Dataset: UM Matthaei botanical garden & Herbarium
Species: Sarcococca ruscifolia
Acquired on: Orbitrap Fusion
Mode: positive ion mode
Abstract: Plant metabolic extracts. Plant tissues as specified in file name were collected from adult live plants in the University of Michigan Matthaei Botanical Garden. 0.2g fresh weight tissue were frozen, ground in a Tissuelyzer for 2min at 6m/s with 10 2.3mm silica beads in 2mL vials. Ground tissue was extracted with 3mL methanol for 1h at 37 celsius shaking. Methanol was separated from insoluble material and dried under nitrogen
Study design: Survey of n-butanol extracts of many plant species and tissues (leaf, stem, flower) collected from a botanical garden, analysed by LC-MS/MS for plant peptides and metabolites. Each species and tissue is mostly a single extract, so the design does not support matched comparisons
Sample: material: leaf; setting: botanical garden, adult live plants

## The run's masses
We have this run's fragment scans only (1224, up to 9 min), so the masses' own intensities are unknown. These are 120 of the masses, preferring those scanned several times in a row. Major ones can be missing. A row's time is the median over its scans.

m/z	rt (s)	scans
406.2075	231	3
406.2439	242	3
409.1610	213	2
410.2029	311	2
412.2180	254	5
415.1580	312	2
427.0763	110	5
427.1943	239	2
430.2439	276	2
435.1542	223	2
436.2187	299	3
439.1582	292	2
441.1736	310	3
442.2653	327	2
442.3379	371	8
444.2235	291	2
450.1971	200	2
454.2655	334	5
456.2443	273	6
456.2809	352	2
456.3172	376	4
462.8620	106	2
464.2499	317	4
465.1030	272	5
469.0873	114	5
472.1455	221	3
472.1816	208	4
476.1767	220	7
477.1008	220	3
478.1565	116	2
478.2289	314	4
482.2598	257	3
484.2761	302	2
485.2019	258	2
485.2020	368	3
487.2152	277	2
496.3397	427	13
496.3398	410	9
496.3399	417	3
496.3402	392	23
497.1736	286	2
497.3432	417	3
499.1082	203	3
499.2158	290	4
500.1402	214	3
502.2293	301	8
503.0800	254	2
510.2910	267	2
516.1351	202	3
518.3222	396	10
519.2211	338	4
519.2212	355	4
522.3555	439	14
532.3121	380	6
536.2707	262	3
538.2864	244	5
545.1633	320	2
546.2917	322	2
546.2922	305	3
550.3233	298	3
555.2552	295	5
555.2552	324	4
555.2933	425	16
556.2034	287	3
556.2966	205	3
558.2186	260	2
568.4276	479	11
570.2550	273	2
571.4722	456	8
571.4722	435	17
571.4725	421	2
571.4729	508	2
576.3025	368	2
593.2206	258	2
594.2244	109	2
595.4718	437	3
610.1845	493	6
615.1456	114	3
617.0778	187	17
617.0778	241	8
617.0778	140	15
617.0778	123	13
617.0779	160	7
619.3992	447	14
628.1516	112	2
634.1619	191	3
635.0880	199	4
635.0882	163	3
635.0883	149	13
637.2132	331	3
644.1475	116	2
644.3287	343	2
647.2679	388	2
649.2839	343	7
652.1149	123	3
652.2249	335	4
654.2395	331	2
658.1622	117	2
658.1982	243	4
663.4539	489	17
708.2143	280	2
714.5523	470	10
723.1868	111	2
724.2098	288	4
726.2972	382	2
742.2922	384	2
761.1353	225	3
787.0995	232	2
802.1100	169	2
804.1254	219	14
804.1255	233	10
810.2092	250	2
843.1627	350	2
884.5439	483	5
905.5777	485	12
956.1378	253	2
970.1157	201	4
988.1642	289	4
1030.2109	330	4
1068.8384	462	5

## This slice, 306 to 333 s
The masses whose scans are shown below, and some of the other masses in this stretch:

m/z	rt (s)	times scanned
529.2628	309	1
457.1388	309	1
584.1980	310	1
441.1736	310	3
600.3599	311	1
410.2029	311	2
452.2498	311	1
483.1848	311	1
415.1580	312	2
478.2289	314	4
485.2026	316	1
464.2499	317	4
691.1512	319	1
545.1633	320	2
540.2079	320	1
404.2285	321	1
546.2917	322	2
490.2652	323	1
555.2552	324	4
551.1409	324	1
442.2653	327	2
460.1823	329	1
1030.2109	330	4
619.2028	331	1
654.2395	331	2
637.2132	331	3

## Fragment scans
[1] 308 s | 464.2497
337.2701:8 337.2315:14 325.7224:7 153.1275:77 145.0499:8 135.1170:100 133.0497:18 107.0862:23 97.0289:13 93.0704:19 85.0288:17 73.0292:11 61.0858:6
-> Likely formula C21H34O10 ([M+NH4]+, ion C21H38NO10+). Class: Prenol lipids.
Annotated peaks:
  m/z 73.0292 C3H5O2+
  m/z 85.0288 C4H5O2+
  m/z 93.0704 C7H9+
  m/z 97.0289 C5H5O2+
  m/z 107.0862 C8H11+
  m/z 133.0497 C5H9O4+
  m/z 135.1170 C10H15+
  m/z 145.0499 C6H9O4+
  m/z 153.1275 C10H17O+

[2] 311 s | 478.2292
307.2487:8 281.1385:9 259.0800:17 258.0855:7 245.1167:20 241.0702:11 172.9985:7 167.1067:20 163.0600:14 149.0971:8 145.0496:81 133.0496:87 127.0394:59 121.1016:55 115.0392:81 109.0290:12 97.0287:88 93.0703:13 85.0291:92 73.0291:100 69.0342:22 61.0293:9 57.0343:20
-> Likely formula C21H32O11 ([M+NH4]+, ion C21H36NO11+).
Annotated peaks:
  m/z 57.0343 C3H5O+
  m/z 61.0293 C2H5O2+
  m/z 69.0342 C4H5O+
  m/z 73.0291 C3H5O2+
  m/z 85.0291 C4H5O2+
  m/z 93.0703 C7H9+
  m/z 97.0287 C5H5O2+
  m/z 109.0290 C6H5O2+
  m/z 115.0392 C5H7O3+
  m/z 121.1016 C9H13+
  m/z 127.0394 C6H7O3+
  m/z 133.0496 C5H9O4+
  m/z 145.0496 C6H9O4+
  m/z 149.0971 C10H13O+
  m/z 163.0600 C6H11O5+
  m/z 167.1067 C10H15O2+
  m/z 241.0702 C11H13O6+
  m/z 245.1167 C15H17O3+
  m/z 281.1385 C15H21O5+
Structure candidates for C21H32O11 [M+NH4]+, most likely first:
  C=C(C)C1CC=C(C(=O)OC2OC(COC3OCC(O)C(O)C3O)C(O)C(O)C2O)CC1 (0.05)
  CC1(C)C2CC=C(C(=O)OC3OC(COC4OCC(O)C(O)C4O)C(O)C(O)C3O)C1C2 (0.05)
  something else (0.90)

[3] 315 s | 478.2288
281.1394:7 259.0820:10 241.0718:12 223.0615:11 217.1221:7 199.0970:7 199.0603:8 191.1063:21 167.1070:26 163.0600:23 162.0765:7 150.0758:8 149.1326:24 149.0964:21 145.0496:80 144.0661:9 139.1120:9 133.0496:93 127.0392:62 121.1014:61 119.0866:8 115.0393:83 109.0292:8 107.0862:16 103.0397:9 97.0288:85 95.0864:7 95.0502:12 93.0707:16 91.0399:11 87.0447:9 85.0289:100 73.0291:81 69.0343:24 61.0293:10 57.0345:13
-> Likely formula C21H32O11 ([M+NH4]+, ion C21H36NO11+).
Annotated peaks:
  m/z 57.0345 C3H5O+
  m/z 61.0293 C2H5O2+
  m/z 69.0343 C4H5O+
  m/z 73.0291 C3H5O2+
  m/z 85.0289 C4H5O2+
  m/z 87.0447 C4H7O2+
  m/z 91.0399 C3H7O3+
  m/z 93.0707 C7H9+
  m/z 95.0502 C6H7O+
  m/z 95.0864 C7H11+
  m/z 97.0288 C5H5O2+
  m/z 103.0397 C4H7O3+
  m/z 107.0862 C8H11+
  m/z 109.0292 C6H5O2+
  m/z 115.0393 C5H7O3+
  m/z 119.0866 C9H11+
  m/z 121.1014 C9H13+
  m/z 127.0392 C6H7O3+
  m/z 133.0496 C5H9O4+
  m/z 139.1120 C9H15O+
  m/z 145.0496 C6H9O4+
  m/z 149.0964 C10H13O+
  m/z 149.1326 C11H17+
  m/z 150.0758 C5H12NO4+
  m/z 162.0765 C6H12NO4+
  m/z 163.0600 C6H11O5+
  m/z 167.1070 C10H15O2+
  m/z 191.1063 C12H15O2+
  m/z 199.0603 C9H11O5+
  m/z 199.0970 C10H15O4+
  m/z 217.1221 C14H17O2+
  m/z 241.0718 C11H13O6+
  m/z 259.0820 C11H15O7+
  m/z 281.1394 C15H21O5+

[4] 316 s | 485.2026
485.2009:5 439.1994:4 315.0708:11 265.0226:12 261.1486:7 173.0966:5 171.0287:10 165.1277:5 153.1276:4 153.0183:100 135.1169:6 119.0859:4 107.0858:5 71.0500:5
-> The ion is C23H33O11+.
Annotated peaks:
  m/z 71.0500 C4H7O+
  m/z 107.0858 C8H11+
  m/z 119.0859 C9H11+
  m/z 135.1169 C10H15+
  m/z 153.0183 C7H5O4+
  m/z 153.1276 C10H17O+
  m/z 165.1277 C11H17O+
  m/z 171.0287 C7H7O5+
  m/z 173.0966 C12H13O+
  m/z 261.1486 C16H21O3+
  m/z 315.0708 C13H15O9+
  m/z 485.2009 precursor

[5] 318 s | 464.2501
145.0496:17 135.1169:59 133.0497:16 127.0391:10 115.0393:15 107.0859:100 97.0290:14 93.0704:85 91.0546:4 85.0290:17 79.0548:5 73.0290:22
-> Level 3: C21H34O10 | [M+NH4]+ | CC1(C)C2CC=C(COC3OC(COC4OCC(O)(CO)C4O)C(O)C(O)C3O)C1C2 or isomer Ambiguous: [(1S,5R)-6,6-Dimethylbicyclo[3.1.1]hept-2-en-2-yl]methyl 6-O-alpha-L-arabinopyranosyl-beta-D-glucopyranoside (CC1(C)C2CC=C(COC3OC(COC4OCC(O)C(O)C4O)C(O)C(O)C3O)C1C2) fits too.
Annotated peaks:
  m/z 73.0290 C3H5O2+
  m/z 79.0548 C6H7+
  m/z 85.0290 C4H5O2+
  m/z 91.0546 C7H7+
  m/z 93.0704 C7H9+
  m/z 97.0290 C5H5O2+
  m/z 107.0859 C8H11+
  m/z 115.0393 C5H7O3+
  m/z 127.0391 C6H7O3+
  m/z 133.0497 C5H9O4+
  m/z 135.1169 C10H15+
  m/z 145.0496 C6H9O4+

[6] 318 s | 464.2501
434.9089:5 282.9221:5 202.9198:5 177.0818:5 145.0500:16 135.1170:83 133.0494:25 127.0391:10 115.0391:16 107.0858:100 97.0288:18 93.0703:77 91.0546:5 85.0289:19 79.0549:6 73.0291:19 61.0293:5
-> [M+NH4]+ of C21H34O10; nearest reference CC1(C)C2CC=C(COC3OC(COC4OCC(O)(CO)C4O)C(O)C(O)C3O)C1C2, or a close isomer. The isomer [(1S,5R)-6,6-Dimethylbicyclo[3.1.1]hept-2-en-2-yl]methyl 6-O-alpha-L-arabinopyranosyl-beta-D-glucopyranoside (CC1(C)C2CC=C(COC3OC(COC4OCC(O)C(O)C4O)C(O)C(O)C3O)C1C2) fits about as well.
Annotated peaks:
  m/z 73.0291 C3H5O2+
  m/z 79.0549 C6H7+
  m/z 85.0289 C4H5O2+
  m/z 91.0546 C7H7+
  m/z 93.0703 C7H9+
  m/z 97.0288 C5H5O2+
  m/z 107.0858 C8H11+
  m/z 115.0391 C5H7O3+
  m/z 127.0391 C6H7O3+
  m/z 133.0494 C5H9O4+
  m/z 135.1170 C10H15+
  m/z 145.0500 C6H9O4+

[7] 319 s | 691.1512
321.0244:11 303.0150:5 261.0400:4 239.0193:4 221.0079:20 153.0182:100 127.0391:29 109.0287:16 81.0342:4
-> Tentative composition C31H31O18+.
Annotated peaks:
  m/z 81.0342 C5H5O+
  m/z 109.0287 C6H5O2+
  m/z 127.0391 C6H7O3+
  m/z 153.0182 C7H5O4+
  m/z 239.0193 C10H7O7+
  m/z 261.0400 C13H9O6+
  m/z 321.0244 C14H9O9+

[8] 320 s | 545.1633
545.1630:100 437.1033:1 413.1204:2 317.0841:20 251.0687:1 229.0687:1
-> Likely formula C25H30O12 ([M+Na]+, ion C25H30NaO12+). Class: Benzene and substituted derivatives.
Annotated peaks:
  m/z 229.0687 C8H14NaO6+
  m/z 251.0687 C14H12NaO3+
  m/z 317.0841 C11H18NaO9+
  m/z 413.1204 C20H22NaO8+
  m/z 545.1630 precursor

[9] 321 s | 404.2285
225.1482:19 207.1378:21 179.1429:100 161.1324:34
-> Likely formula C19H30O8 ([M+NH4]+, ion C19H34NO8+).
Annotated peaks:
  m/z 161.1324 C12H17+
  m/z 179.1429 C12H19O+
  m/z 207.1378 C13H19O2+
  m/z 225.1482 C13H21O3+
Structure candidates for C19H30O8 [M+NH4]+, most likely first:
  CC1=C(C=CC(C)OC2OC(CO)C(O)C(O)C2O)C(C)(C)CC(O)C1=O (0.08)
  C=C1CCC2C(C)CCC(C(=O)O)C2C1OC1OC(CO)C(O)C(O)C1O (in silico) (0.06)
  something else (0.86)

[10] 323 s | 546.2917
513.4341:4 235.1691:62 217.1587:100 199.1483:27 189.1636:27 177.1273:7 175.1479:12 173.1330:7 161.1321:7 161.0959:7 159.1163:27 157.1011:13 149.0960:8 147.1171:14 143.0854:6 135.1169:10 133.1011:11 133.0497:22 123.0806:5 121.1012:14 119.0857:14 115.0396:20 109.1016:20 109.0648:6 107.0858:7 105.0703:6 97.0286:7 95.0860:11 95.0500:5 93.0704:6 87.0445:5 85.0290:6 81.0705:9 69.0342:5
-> Likely formula C26H40O11 ([M+NH4]+, ion C26H44NO11+).
Annotated peaks:
  m/z 69.0342 C4H5O+
  m/z 81.0705 C6H9+
  m/z 85.0290 C4H5O2+
  m/z 87.0445 C4H7O2+
  m/z 93.0704 C7H9+
  m/z 95.0500 C6H7O+
  m/z 95.0860 C7H11+
  m/z 97.0286 C5H5O2+
  m/z 105.0703 C8H9+
  m/z 107.0858 C8H11+
  m/z 109.0648 C7H9O+
  m/z 109.1016 C8H13+
  m/z 115.0396 C5H7O3+
  m/z 119.0857 C9H11+
  m/z 121.1012 C9H13+
  m/z 123.0806 C8H11O+
  m/z 133.0497 C5H9O4+
  m/z 133.1011 C10H13+
  m/z 135.1169 C10H15+
  m/z 143.0854 C11H11+
  m/z 147.1171 C11H15+
  m/z 149.0960 C10H13O+
  m/z 157.1011 C12H13+
  m/z 159.1163 C12H15+
  m/z 161.0959 C11H13O+
  m/z 161.1321 C12H17+
  m/z 173.1330 C13H17+
  m/z 175.1479 C13H19+
  m/z 177.1273 C12H17O+
  m/z 189.1636 C14H21+
  m/z 199.1483 C15H19+
  m/z 217.1587 C15H21O+
  m/z 235.1691 C15H23O2+

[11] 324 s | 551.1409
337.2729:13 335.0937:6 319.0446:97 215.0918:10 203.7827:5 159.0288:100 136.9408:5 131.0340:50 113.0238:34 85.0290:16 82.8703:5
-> Tentative composition C25H27O14+.
Annotated peaks:
  m/z 85.0290 C4H5O2+
  m/z 113.0238 C5H5O3+
  m/z 131.0340 C5H7O4+
  m/z 159.0288 C6H7O5+
  m/z 215.0918 C10H15O5+
  m/z 319.0446 C15H11O8+

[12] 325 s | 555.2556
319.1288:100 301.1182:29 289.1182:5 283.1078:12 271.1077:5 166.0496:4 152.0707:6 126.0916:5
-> Likely formula C26H38N2O11 ([M+H]+, ion C26H39N2O11+).
Annotated peaks:
  m/z 126.0916 C7H12NO+
  m/z 152.0707 C8H10NO2+
  m/z 166.0496 C8H8NO3+
  m/z 271.1077 C15H15N2O3+
  m/z 283.1078 C16H15N2O3+
  m/z 289.1182 C15H17N2O4+
  m/z 301.1182 C16H17N2O4+
  m/z 319.1288 C16H19N2O5+

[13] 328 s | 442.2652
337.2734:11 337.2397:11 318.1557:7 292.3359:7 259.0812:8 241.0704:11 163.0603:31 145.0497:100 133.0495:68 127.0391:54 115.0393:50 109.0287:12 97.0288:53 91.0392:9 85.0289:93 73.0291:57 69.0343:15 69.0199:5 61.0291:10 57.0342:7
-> [M+NH4]+ of 2-octoxy-6-[[(2S,3R,4S,5R)-3,4,5-trihydroxyoxan-2-yl]oxymethyl]oxane-3,4,5-triol (C19H36O10); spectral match. CCCCCCCCOC1OC(COC2OCC(O)C(O)C2O)C(O)C(O)C1O Isomers are not excluded.
Annotated peaks:
  m/z 57.0342 C3H5O+
  m/z 61.0291 C2H5O2+
  m/z 69.0343 C4H5O+
  m/z 73.0291 C3H5O2+
  m/z 85.0289 C4H5O2+
  m/z 91.0392 C3H7O3+
  m/z 97.0288 C5H5O2+
  m/z 109.0287 C6H5O2+
  m/z 115.0393 C5H7O3+
  m/z 127.0391 C6H7O3+
  m/z 133.0495 C5H9O4+
  m/z 145.0497 C6H9O4+
  m/z 163.0603 C6H11O5+
  m/z 241.0704 C11H13O6+

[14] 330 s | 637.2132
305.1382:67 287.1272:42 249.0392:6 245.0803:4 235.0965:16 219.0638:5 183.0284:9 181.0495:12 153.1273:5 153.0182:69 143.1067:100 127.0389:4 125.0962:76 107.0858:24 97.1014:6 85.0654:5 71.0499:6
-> Tentative composition C30H37O15+.
Annotated peaks:
  m/z 71.0499 C4H7O+
  m/z 85.0654 C5H9O+
  m/z 97.1014 C7H13+
  m/z 107.0858 C8H11+
  m/z 125.0962 C8H13O+
  m/z 127.0389 C6H7O3+
  m/z 143.1067 C8H15O2+
  m/z 153.0182 C7H5O4+
  m/z 153.1273 C10H17O+
  m/z 181.0495 C9H9O4+
  m/z 183.0284 C8H7O5+
  m/z 235.0965 C13H15O4+
  m/z 245.0803 C14H13O4+
  m/z 249.0392 C12H9O6+
  m/z 287.1272 C17H19O4+
  m/z 305.1382 C17H21O5+

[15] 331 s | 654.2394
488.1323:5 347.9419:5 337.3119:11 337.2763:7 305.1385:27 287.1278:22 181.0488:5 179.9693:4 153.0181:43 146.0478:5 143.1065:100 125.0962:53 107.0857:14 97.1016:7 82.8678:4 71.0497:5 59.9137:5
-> Likely formula C30H36O15 ([M+NH4]+, ion C30H40NO15+).
Annotated peaks:
  m/z 71.0497 C4H7O+
  m/z 97.1016 C7H13+
  m/z 107.0857 C8H11+
  m/z 125.0962 C8H13O+
  m/z 143.1065 C8H15O2+
  m/z 153.0181 C7H5O4+
  m/z 181.0488 C9H9O4+
  m/z 287.1278 C17H19O4+
  m/z 305.1385 C17H21O5+

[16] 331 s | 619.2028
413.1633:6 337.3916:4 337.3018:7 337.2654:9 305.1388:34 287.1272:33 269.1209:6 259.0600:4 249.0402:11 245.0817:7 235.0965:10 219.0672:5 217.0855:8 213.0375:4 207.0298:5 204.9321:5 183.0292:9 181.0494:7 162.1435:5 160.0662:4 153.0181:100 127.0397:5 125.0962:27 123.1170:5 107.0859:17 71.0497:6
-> Appears at about the same time as scan 15, and the two masses fit one molecule, C30H36O15, as [M+NH4]+ there and [M+H-H2O]+ here. That would make the ion C30H35O14+.
Annotated peaks:
  m/z 71.0497 C4H7O+
  m/z 107.0859 C8H11+
  m/z 123.1170 C9H15+
  m/z 125.0962 C8H13O+
  m/z 127.0397 C6H7O3+
  m/z 153.0181 C7H5O4+
  m/z 181.0494 C9H9O4+
  m/z 183.0292 C8H7O5+
  m/z 207.0298 C10H7O5+
  m/z 217.0855 C13H13O3+
  m/z 235.0965 C13H15O4+
  m/z 245.0817 C14H13O4+
  m/z 249.0402 C12H9O6+
  m/z 259.0600 C14H11O5+
  m/z 287.1272 C17H19O4+
  m/z 305.1388 C17H21O5+

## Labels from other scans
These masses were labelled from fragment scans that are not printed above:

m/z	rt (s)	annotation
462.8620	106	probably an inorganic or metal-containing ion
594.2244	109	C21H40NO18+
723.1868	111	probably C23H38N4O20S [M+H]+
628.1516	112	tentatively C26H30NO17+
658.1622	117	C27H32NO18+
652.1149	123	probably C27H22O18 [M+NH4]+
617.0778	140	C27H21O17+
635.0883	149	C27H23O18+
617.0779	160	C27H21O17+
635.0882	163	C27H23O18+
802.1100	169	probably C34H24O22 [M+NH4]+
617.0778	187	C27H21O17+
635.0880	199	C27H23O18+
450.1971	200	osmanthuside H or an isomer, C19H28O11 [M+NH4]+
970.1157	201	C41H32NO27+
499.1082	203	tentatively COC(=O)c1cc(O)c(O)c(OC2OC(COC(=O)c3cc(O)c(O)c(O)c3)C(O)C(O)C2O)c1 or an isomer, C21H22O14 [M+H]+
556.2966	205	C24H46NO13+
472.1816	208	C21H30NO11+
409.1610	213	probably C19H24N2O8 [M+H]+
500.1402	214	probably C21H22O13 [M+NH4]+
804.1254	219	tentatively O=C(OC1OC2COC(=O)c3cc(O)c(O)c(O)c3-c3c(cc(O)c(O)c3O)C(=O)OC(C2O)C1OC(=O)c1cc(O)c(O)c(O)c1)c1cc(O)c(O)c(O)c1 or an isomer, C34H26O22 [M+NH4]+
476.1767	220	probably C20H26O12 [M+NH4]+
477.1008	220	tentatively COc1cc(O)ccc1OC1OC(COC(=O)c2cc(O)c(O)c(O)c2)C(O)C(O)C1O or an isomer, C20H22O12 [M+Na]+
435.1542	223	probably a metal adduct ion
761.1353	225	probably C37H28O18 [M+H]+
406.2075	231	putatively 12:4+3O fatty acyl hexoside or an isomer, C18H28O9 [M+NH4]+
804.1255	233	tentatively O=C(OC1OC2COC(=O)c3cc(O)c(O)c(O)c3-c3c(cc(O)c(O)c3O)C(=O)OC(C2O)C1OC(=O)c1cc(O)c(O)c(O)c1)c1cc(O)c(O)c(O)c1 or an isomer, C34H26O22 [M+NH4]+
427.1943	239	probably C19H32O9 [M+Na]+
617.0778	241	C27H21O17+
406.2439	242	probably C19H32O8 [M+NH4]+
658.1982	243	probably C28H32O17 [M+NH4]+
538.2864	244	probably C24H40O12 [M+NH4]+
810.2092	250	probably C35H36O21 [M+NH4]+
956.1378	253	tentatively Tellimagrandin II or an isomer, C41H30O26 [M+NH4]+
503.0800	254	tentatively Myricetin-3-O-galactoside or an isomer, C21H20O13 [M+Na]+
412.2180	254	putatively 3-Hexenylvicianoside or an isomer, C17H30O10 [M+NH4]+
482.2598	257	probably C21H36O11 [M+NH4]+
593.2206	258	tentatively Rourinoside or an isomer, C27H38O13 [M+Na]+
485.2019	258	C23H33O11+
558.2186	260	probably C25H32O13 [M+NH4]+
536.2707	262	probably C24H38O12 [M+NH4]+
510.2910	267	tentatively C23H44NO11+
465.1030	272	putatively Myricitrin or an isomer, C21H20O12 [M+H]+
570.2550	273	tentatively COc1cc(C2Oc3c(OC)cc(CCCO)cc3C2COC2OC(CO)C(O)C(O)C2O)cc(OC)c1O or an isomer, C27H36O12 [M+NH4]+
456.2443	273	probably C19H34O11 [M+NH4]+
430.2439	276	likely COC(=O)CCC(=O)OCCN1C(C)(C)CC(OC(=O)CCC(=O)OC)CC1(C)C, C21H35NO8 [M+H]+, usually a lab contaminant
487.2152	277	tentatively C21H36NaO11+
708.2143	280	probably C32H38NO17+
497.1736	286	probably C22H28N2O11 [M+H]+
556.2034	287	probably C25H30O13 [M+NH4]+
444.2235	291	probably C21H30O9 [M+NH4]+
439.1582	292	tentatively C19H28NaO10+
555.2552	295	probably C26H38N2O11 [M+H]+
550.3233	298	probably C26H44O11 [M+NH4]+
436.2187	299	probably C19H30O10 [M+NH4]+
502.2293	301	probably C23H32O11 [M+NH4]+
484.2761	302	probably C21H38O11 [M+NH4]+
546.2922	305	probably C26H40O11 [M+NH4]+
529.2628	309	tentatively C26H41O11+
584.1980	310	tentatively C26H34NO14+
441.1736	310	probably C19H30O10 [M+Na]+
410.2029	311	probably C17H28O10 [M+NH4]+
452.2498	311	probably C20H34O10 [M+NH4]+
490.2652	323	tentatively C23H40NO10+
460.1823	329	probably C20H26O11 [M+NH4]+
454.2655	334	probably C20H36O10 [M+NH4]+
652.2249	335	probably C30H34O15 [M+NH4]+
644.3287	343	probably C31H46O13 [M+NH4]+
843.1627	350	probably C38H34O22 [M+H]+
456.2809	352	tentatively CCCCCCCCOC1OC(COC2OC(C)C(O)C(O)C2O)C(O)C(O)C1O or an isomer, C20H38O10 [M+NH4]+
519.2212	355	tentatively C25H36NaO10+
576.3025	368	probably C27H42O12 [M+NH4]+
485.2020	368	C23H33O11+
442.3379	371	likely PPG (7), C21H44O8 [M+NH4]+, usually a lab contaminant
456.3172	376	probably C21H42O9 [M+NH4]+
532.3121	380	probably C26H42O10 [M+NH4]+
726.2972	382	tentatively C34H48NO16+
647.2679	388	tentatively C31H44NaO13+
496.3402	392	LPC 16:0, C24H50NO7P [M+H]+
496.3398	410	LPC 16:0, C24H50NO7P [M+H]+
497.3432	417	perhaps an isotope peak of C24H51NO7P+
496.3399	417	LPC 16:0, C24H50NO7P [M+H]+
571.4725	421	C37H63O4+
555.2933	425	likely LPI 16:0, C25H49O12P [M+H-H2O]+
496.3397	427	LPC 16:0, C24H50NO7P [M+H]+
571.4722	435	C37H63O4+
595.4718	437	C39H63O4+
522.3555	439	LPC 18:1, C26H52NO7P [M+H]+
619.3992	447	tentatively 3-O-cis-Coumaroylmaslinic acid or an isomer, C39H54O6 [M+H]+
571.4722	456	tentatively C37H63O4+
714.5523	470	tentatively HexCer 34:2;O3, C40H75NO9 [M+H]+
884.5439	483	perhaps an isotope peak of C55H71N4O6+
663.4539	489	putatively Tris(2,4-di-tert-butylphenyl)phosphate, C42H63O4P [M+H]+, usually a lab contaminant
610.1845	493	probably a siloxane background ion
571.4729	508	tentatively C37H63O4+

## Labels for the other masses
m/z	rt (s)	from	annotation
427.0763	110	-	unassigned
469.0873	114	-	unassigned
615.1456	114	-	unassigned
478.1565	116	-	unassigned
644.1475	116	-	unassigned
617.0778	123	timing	probably [M+H-H2O]+ of the molecule that gives 652.1149 (C27H22O18)
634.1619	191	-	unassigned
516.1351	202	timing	probably [M+NH4]+ of the molecule that gives 499.1082 (C21H22O14)
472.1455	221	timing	probably [M+NH4]+ of the molecule that gives 477.1008 (C20H22O12)
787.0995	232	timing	probably [M+H]+ of the molecule that gives 804.1255 (C34H26O22)
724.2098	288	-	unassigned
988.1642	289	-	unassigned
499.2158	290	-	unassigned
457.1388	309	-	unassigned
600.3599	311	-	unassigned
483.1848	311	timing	probably [M+Na]+ of the molecule that gives 478.2289 (C21H32O11)
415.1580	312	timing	probably [M+Na]+ of the molecule that gives 410.2029 (C17H28O10)
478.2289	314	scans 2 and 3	probably C21H32O11 [M+NH4]+
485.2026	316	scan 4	C23H33O11+
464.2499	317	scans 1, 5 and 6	tentatively CC1(C)C2CC=C(COC3OC(COC4OCC(O)(CO)C4O)C(O)C(O)C3O)C1C2 or an isomer, C21H34O10 [M+NH4]+
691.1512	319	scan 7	tentatively C31H31O18+
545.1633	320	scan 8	probably C25H30O12 [M+Na]+
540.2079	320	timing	probably [M+NH4]+ of the molecule that gives 545.1633 (C25H30O12)
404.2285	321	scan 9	probably C19H30O8 [M+NH4]+
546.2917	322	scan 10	probably C26H40O11 [M+NH4]+
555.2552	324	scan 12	probably C26H38N2O11 [M+H]+
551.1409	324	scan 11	tentatively C25H27O14+
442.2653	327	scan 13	putatively 2-octoxy-6-[[(2S,3R,4S,5R)-3,4,5-trihydroxyoxan-2-yl]oxymethyl]oxane-3,4,5-triol or an isomer, C19H36O10 [M+NH4]+
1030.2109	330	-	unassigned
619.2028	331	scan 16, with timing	probably [M+H-H2O]+ of the molecule that gives 654.2395 (C30H36O15)
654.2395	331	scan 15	probably C30H36O15 [M+NH4]+
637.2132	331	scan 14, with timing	probably [M+H]+ of the molecule that gives 654.2395 (C30H36O15)
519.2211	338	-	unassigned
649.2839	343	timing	probably [M+Na]+ of the molecule that gives 644.3287 (C31H46O13)
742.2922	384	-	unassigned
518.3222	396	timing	probably [M+Na]+ of the molecule that gives 496.3402 (LPC 16:0)
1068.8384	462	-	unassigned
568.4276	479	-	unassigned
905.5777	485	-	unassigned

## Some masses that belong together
- At 123 s, 2 masses probably come from one molecule, C27H22O18: 652.1149 [M+NH4]+ and 617.0778 [M+H-H2O]+.
- At 203 s, 2 masses probably come from one molecule, tentatively COC(=O)c1cc(O)c(O)c(OC2OC(COC(=O)c3cc(O)c(O)c(O)c3)C(O)C(O)C2O)c1 or an isomer (C21H22O14): 499.1082 [M+H]+ and 516.1351 [M+NH4]+.
- At 220 s, 2 masses probably come from one molecule, tentatively COc1cc(O)ccc1OC1OC(COC(=O)c2cc(O)c(O)c(O)c2)C(O)C(O)C1O or an isomer (C20H22O12): 477.1008 [M+Na]+ and 472.1455 [M+NH4]+.
- At 233 s, 2 masses probably come from one molecule, tentatively O=C(OC1OC2COC(=O)c3cc(O)c(O)c(O)c3-c3c(cc(O)c(O)c3O)C(=O)OC(C2O)C1OC(=O)c1cc(O)c(O)c(O)c1)c1cc(O)c(O)c(O)c1 or an isomer (C34H26O22): 804.1255 [M+NH4]+ and 787.0995 [M+H]+.
- At 311 s, 2 masses probably come from one molecule, C17H28O10: 410.2029 [M+NH4]+ and 415.1580 [M+Na]+.
- At 314 s, 2 masses probably come from one molecule, C21H32O11: 478.2289 [M+NH4]+ and 483.1848 [M+Na]+.
- At 320 s, 2 masses probably come from one molecule, C25H30O12: 545.1633 [M+Na]+ and 540.2079 [M+NH4]+.
- At 331 s, 3 masses probably come from one molecule, C30H36O15: 654.2395 [M+NH4]+, 637.2132 [M+H]+ and 619.2028 [M+H-H2O]+.
- At 343 s, 2 masses probably come from one molecule, C31H46O13: 644.3287 [M+NH4]+ and 649.2839 [M+Na]+.
- At 392 s, 2 masses probably come from one molecule, LPC 16:0 (C24H50NO7P): 496.3402 [M+H]+ and 518.3222 [M+Na]+.